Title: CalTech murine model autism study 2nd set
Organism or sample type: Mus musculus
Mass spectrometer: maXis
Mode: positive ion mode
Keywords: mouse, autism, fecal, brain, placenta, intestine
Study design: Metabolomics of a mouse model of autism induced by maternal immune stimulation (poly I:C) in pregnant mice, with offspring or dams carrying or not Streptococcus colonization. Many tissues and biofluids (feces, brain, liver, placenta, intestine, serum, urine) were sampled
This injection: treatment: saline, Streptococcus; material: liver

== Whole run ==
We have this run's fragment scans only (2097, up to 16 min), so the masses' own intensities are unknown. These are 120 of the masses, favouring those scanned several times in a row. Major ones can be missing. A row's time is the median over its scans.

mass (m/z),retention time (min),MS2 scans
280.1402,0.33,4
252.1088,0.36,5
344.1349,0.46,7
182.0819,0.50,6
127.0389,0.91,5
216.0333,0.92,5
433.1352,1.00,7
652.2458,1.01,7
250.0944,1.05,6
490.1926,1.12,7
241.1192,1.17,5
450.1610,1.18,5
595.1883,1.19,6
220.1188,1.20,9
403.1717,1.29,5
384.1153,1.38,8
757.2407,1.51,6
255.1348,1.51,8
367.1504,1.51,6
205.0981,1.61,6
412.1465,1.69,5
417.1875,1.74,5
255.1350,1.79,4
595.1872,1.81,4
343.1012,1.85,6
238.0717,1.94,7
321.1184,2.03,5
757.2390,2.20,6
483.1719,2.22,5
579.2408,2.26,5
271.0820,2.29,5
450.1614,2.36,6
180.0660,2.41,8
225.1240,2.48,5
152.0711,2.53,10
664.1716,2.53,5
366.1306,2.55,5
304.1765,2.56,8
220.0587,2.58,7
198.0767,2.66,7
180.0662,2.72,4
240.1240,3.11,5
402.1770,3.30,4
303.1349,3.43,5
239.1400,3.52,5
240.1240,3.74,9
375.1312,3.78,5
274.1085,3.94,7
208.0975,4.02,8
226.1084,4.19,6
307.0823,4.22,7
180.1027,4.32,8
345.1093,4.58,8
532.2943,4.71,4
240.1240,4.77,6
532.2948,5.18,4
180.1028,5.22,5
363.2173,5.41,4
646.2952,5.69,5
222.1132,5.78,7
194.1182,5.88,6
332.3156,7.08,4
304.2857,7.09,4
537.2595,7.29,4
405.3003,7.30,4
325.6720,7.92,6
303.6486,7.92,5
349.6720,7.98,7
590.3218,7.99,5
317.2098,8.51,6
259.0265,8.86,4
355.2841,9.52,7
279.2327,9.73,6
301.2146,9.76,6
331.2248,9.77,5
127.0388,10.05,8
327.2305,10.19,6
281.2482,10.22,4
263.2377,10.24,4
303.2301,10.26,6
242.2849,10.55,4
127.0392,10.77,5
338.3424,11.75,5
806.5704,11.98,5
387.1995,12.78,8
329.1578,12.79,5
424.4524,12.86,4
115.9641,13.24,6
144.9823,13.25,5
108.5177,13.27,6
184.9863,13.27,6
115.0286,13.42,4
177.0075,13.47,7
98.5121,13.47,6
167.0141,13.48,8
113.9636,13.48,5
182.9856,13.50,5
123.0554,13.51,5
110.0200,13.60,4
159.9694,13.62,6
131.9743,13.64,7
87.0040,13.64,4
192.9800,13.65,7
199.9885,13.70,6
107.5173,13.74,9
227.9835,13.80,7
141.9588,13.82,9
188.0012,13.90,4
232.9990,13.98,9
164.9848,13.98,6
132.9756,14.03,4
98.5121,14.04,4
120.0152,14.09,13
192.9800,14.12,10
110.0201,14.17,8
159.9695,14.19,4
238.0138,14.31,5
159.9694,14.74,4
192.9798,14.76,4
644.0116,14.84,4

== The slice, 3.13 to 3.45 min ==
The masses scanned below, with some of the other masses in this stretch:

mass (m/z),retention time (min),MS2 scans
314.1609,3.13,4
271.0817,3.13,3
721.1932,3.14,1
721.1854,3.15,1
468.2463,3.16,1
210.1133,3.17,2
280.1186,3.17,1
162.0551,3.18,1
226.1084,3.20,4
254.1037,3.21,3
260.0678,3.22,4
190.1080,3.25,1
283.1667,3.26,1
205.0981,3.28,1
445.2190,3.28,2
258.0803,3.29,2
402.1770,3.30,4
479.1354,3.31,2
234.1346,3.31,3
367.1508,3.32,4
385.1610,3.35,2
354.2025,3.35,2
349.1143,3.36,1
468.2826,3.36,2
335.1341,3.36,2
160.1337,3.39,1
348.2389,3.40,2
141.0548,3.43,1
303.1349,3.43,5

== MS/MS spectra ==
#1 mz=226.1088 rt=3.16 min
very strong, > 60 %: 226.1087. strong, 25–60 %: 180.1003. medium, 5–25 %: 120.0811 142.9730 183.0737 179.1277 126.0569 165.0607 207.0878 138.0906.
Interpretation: Ion formula C11H16NO4+; adduct and structure open. A better scan would help confirm this.

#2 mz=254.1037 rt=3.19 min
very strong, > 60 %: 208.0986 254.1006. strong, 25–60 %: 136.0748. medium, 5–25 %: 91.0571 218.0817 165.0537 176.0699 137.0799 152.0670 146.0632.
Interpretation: Neutral losses: 2 H2O to 218.0817, CH2O2 to 208.0986. Formula candidates: C12H16NO5+, score 0.83. Top candidate: [M+H]+ of C12H15NO5. Under C12H16NO5+: fragment formulas: 218.0817 C12H12NO3+, 208.0986 C11H14NO3+, 176.0699 C10H10NO2+, 165.0537 C9H9O3+, 136.0748 C8H10NO+. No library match.

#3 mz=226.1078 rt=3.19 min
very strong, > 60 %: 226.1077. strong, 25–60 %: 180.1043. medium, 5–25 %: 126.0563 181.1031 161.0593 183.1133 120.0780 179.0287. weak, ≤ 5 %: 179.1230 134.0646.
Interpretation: C11H16NO4+; most likely C11H15NO4 as [M+H]+. No structure assigned.

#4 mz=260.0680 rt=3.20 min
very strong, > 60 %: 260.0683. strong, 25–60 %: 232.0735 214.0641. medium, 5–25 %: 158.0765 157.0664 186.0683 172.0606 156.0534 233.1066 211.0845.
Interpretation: Ion formula C12H10N3O4+; adduct and structure open. A better scan would help confirm this.

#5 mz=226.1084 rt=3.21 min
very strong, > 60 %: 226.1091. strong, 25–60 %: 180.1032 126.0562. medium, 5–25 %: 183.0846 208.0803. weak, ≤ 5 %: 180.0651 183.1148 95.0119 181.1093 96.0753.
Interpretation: C11H16NO4+; most likely C11H15NO4 as [M+H]+. No structure assigned.
Peaks: 226.1091 = C11H16NO4+ precursor; 180.1032 = C10H14NO2+ (loss of CH2O2); 180.0651 = C9H10NO3+ (loss of C2H6O); 126.0562 = C6H8NO2+; 95.0119 = C5H3O2+

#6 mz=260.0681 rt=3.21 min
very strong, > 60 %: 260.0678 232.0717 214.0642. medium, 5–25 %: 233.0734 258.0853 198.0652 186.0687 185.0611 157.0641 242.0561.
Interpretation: C12H10N3O4+; most likely C12H9N3O4 as [M+H]+. No structure assigned.

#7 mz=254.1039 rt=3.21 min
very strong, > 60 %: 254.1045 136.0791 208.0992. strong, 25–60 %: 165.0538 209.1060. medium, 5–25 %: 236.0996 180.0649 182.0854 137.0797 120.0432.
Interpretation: Ion formula C12H16NO5+; adduct and structure open.

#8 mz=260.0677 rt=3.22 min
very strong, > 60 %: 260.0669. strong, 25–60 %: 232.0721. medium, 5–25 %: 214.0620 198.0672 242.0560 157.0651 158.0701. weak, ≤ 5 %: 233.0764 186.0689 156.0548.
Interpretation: C12H10N3O4+; most likely C12H9N3O4 as [M+H]+. No structure assigned.
Peaks: 260.0669 = C12H10N3O4+ precursor; 242.0560 = C12H8N3O3+ (loss of H2O); 232.0721 = C11H10N3O3+ (loss of CO); 214.0620 = C11H8N3O2+ (loss of CH2O2); 198.0672 = C11H8N3O+ (loss of CH2O3); 157.0651 = C11H9O+; 156.0548 = C9H6N3+

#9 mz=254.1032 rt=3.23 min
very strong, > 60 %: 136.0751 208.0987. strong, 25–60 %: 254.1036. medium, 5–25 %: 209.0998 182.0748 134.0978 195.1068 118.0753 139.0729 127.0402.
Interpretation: [M+H]+ of C12H15NO5; a weak lead is N-Lactoyl-tyrosine (N-Lac-Tyr), CC(O)C(=O)NC(Cc1ccc(O)cc1)C(=O)O or something close to it. Class: Carboxylic acids and derivatives.
Peaks: 254.1036 = C12H16NO5+ precursor; 208.0987 = C11H14NO3+ (loss of CH2O2); 136.0751 = C8H10NO+; 134.0978 = C9H12N+; 127.0402 = C6H7O3+
Chance of each structure for C12H15NO5 [M+H]+: N-Lactoyl-tyrosine (N-Lac-Tyr), CC(O)C(=O)NC(Cc1ccc(O)cc1)C(=O)O, p=37%; not listed, p=63%

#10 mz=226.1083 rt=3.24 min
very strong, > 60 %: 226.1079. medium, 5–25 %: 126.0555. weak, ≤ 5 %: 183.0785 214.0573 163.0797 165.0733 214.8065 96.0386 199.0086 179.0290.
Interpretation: Best ion formula, uncertain: C11H16NO4+.
Peaks: 226.1079 = C11H16NO4+ precursor; 126.0555 = C6H8NO2+

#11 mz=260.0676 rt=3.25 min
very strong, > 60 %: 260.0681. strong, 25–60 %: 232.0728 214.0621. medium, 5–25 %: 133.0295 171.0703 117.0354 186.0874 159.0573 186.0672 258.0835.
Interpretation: C12H10N3O4+; most likely C12H9N3O4 as [M+H]+. No structure assigned.
Peaks: 260.0681 = C12H10N3O4+ precursor; 232.0728 = C11H10N3O3+ (loss of CO); 214.0621 = C11H8N3O2+ (loss of CH2O2); 186.0672 = C10H8N3O+ (loss of C2H2O3); 133.0295 = C8H5O2+

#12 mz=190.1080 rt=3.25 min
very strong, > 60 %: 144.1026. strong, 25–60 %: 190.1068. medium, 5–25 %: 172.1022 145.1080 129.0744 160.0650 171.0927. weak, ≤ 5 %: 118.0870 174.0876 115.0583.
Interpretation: Ion formula C8H16NO4+; adduct and structure open. Class: Carboxylic acids and derivatives. A better scan would help confirm this.
Peaks: 190.1068 = C8H16NO4+ precursor; 144.1026 = C7H14NO2+ (loss of CH2O2); 118.0870 = C5H12NO2+ (loss of C3H4O2)

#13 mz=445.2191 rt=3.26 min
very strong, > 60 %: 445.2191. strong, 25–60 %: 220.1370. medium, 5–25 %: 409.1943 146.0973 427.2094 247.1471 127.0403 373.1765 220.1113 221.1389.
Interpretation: Neutral losses: H2O to 427.2094. By mass alone: 146.0973 C10H12N+. No confident formula. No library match.

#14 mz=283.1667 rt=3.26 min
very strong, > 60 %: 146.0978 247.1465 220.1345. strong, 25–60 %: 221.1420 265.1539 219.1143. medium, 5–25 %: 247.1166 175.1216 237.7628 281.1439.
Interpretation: Neutral losses: 2 H2O to 247.1465. Formula candidates: C14H23N2O4+, score 0.81. Top candidate: [M+H]+ of C14H22N2O4. Under C14H23N2O4+: fragment formulas: 265.1539 C14H21N2O3+, 247.1465 C14H19N2O2+, 220.1345 C13H18NO2+, 219.1143 C12H15N2O2+, 146.0978 C10H12N+. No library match.

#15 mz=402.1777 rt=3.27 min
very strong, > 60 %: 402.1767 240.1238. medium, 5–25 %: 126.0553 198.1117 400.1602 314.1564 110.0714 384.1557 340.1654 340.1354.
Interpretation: C18H28NO9+; most likely C18H27NO9 as [M+H]+. No structure assigned. A better scan would help confirm this.
Peaks: 402.1767 = C18H28NO9+ precursor; 240.1238 = C12H18NO4+; 198.1117 = C10H16NO3+; 126.0553 = C6H8NO2+

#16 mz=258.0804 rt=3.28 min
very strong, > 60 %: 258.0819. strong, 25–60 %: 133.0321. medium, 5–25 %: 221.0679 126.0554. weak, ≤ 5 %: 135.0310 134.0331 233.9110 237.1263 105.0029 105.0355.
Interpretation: Best ion formula, uncertain: C11H16NO4S+. A better scan would help confirm this.
Peaks: 258.0819 = C11H16NO4S+ precursor; 133.0321 = C5H9O2S+; 126.0554 = C6H8NO2+

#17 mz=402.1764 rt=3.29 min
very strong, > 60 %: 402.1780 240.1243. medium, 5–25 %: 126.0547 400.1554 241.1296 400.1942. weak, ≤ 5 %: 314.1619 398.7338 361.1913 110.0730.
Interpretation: C18H28NO9+; most likely C18H27NO9 as [M+H]+. No structure assigned.
Peaks: 402.1780 = C18H28NO9+ precursor; 314.1619 = C15H24NO6+ (loss of C3H4O3); 240.1243 = C12H18NO4+; 126.0547 = C6H8NO2+

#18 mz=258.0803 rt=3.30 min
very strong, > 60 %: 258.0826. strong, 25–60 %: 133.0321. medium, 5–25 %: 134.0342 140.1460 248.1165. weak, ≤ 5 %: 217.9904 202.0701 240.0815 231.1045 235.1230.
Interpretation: No confident formula. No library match.

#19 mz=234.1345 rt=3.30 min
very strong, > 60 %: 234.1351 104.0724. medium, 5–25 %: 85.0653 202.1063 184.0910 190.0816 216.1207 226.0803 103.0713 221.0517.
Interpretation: C10H20NO5+; most likely C10H19NO5 as [M+H]+. No structure assigned.

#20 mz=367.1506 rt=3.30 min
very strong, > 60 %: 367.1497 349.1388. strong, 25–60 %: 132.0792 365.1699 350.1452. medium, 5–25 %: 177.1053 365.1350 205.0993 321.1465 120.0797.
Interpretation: Neutral losses: H2O to 349.1388, CH2O2 to 321.1465, C6H10O5 to 205.0993. No confident formula. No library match.

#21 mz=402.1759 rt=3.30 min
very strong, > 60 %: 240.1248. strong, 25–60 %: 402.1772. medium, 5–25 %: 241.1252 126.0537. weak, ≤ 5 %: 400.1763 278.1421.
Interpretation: C18H28NO9+; most likely C18H27NO9 as [M+H]+. No structure assigned. A better scan would help confirm this.
Peaks: 402.1772 = C18H28NO9+ precursor; 240.1248 = C12H18NO4+

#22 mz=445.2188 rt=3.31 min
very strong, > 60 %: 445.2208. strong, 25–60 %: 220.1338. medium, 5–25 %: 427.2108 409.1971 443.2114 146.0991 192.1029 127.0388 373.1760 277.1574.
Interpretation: Neutral losses: H2O to 427.2108, 2 H2O to 409.1971. Formula candidates: C20H33N2O9+, score 0.56. Top candidate: [M+H]+ of C20H32N2O9. Under C20H33N2O9+: assigned ions: 427.2108 C20H31N2O8+, 409.1971 C20H29N2O7+, 373.1760 C20H25N2O5+, 277.1574 C15H21N2O3+, 220.1338 C13H18NO2+, 192.1029 C11H14NO2+, 127.0388 C6H7O3+. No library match.

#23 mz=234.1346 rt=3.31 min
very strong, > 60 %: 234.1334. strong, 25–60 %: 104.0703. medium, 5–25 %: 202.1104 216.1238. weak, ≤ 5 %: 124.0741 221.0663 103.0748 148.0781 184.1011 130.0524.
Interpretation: C10H20NO5+; most likely C10H19NO5 as [M+H]+. No structure assigned.
Peaks: 234.1334 = C10H20NO5+ precursor; 216.1238 = C10H18NO4+ (loss of H2O); 104.0703 = C4H10NO2+; 103.0748 = C5H11O2+
Chance of each structure for C10H19NO5 [M+H]+: Methyl pantothenate, COC(=O)CCNC(=O)C(O)C(C)(C)CO, p=18%; Hopantenic acid, CC(C)(CO)C(O)C(=O)NCCCC(=O)O, p=11%; not listed, p=71%

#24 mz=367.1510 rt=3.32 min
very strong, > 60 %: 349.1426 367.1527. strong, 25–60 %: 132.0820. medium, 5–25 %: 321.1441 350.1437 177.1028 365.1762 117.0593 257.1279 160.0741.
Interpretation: Best ion formula, uncertain: C17H23N2O7+.
Peaks: 367.1527 = C17H23N2O7+ precursor; 349.1426 = C17H21N2O6+ (loss of H2O); 321.1441 = C16H21N2O5+ (loss of CH2O2); 257.1279 = C15H17N2O2+; 177.1028 = C10H13N2O+; 132.0820 = C9H10N+

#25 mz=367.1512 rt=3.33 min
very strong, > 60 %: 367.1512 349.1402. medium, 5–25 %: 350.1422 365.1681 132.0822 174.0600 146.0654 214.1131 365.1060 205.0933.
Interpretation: Neutral losses: H2O to 349.1402. By mass alone: 132.0822 C9H10N+. No confident formula. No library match.

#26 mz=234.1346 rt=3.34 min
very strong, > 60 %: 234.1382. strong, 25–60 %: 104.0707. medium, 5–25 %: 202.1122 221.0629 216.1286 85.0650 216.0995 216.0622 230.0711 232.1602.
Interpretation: By mass alone: 104.0707 C4H10NO2+. No confident formula. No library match.

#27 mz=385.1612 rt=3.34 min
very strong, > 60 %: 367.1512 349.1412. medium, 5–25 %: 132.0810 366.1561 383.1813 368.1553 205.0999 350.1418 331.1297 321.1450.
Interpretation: Best ion formula, uncertain: C20H26NaO6+. A better scan would help confirm this.
Peaks: 367.1512 = C20H24NaO5+ (loss of H2O); 321.1450 = C19H22NaO3+ (loss of CH2O2 + H2O)

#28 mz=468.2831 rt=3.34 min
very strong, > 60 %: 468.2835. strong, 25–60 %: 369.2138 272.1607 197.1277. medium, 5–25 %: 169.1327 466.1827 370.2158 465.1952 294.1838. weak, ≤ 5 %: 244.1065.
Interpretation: No confident formula. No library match.

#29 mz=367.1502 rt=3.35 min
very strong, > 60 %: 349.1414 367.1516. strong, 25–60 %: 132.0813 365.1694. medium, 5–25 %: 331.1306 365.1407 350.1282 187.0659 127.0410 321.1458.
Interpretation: Neutral losses: H2O to 349.1414, 2 H2O to 331.1306, CH2O2 to 321.1458. By mass alone: 132.0813 C9H10N+. No confident formula. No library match.

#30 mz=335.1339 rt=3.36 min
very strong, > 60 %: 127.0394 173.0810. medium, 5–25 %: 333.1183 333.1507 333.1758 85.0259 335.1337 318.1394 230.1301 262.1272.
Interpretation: Best ion formula, uncertain: C14H23O9+.
Peaks: 335.1337 = C14H23O9+ precursor; 173.0810 = C8H13O4+; 127.0394 = C6H7O3+

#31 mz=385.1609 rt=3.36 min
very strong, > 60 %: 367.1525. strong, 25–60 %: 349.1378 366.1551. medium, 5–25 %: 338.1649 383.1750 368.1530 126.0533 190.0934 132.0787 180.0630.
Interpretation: Best ion formula, uncertain: C20H26NaO6+. A better scan would help confirm this.

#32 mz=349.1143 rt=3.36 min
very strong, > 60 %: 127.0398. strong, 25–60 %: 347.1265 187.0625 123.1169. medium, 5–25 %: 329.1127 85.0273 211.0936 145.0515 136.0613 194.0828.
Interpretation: Neutral losses: C6H10O5 to 187.0625. By mass alone: 123.1169 C9H15+. No confident formula. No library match.

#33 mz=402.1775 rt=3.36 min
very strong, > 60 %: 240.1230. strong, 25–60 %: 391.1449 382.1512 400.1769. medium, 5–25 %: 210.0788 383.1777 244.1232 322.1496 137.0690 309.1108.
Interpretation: Best ion formula, uncertain: C18H28NO9+. A better scan would help confirm this.

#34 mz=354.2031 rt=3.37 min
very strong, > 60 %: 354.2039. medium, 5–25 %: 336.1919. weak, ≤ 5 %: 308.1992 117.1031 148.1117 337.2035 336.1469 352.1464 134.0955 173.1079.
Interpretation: Best ion formula, uncertain: C17H28N3O5+.
Peaks: 354.2039 = C17H28N3O5+ precursor; 336.1919 = C17H26N3O4+ (loss of H2O); 308.1992 = C16H26N3O3+ (loss of CH2O2); 173.1079 = C11H13N2+; 148.1117 = C10H14N+; 134.0955 = C9H12N+; 117.1031 = C5H13N2O+

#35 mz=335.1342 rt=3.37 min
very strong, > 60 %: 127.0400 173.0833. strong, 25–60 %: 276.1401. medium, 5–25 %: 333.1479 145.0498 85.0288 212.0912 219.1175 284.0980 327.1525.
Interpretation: Neutral losses: C6H10O5 to 173.0833. By mass alone: 127.0400 C6H7O3+, 85.0288 C4H5O2+. No confident formula. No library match.

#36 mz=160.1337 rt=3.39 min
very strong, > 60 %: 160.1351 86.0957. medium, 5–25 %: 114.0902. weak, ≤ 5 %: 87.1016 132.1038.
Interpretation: Ion formula C8H18NO2+; adduct and structure open. A better scan would help confirm this.
Peaks: 160.1351 = C8H18NO2+ precursor; 86.0957 = C5H12N+ (loss of C3H6O2)

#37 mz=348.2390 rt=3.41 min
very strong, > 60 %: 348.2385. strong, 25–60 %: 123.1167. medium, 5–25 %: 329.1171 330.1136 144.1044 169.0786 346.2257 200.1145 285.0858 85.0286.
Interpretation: By mass alone: 123.1167 C9H15+, 85.0286 C4H5O2+. No confident formula. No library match.

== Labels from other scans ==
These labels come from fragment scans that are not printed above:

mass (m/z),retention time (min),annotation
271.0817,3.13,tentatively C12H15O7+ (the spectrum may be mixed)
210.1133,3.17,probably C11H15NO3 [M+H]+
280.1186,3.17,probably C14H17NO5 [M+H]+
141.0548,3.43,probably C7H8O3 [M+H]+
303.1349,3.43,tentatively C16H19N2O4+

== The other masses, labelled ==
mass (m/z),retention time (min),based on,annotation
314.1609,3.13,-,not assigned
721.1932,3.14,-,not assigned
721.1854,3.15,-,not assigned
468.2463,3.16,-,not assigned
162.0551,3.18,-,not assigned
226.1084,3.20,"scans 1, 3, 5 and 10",probably C11H15NO4 [M+H]+
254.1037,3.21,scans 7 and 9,"tentatively N-Lactoyl-tyrosine (N-Lac-Tyr) or an isomer, C12H15NO5 [M+H]+"
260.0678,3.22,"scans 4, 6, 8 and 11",probably C12H9N3O4 [M+H]+
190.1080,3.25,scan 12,probably C8H16NO4+
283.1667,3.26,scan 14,not assigned
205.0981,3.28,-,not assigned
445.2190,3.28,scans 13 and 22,not assigned
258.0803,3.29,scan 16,tentatively C11H16NO4S+
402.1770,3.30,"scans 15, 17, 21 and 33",probably C18H27NO9 [M+H]+
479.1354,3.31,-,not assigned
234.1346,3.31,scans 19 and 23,probably C10H19NO5 [M+H]+
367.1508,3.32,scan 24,tentatively C17H23N2O7+
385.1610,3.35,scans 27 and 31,tentatively C20H26NaO6+
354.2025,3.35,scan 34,tentatively C17H28N3O5+
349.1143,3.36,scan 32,not assigned
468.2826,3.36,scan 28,not assigned
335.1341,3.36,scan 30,tentatively C14H23O9+
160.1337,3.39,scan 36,probably C8H18NO2+
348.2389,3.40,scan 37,not assigned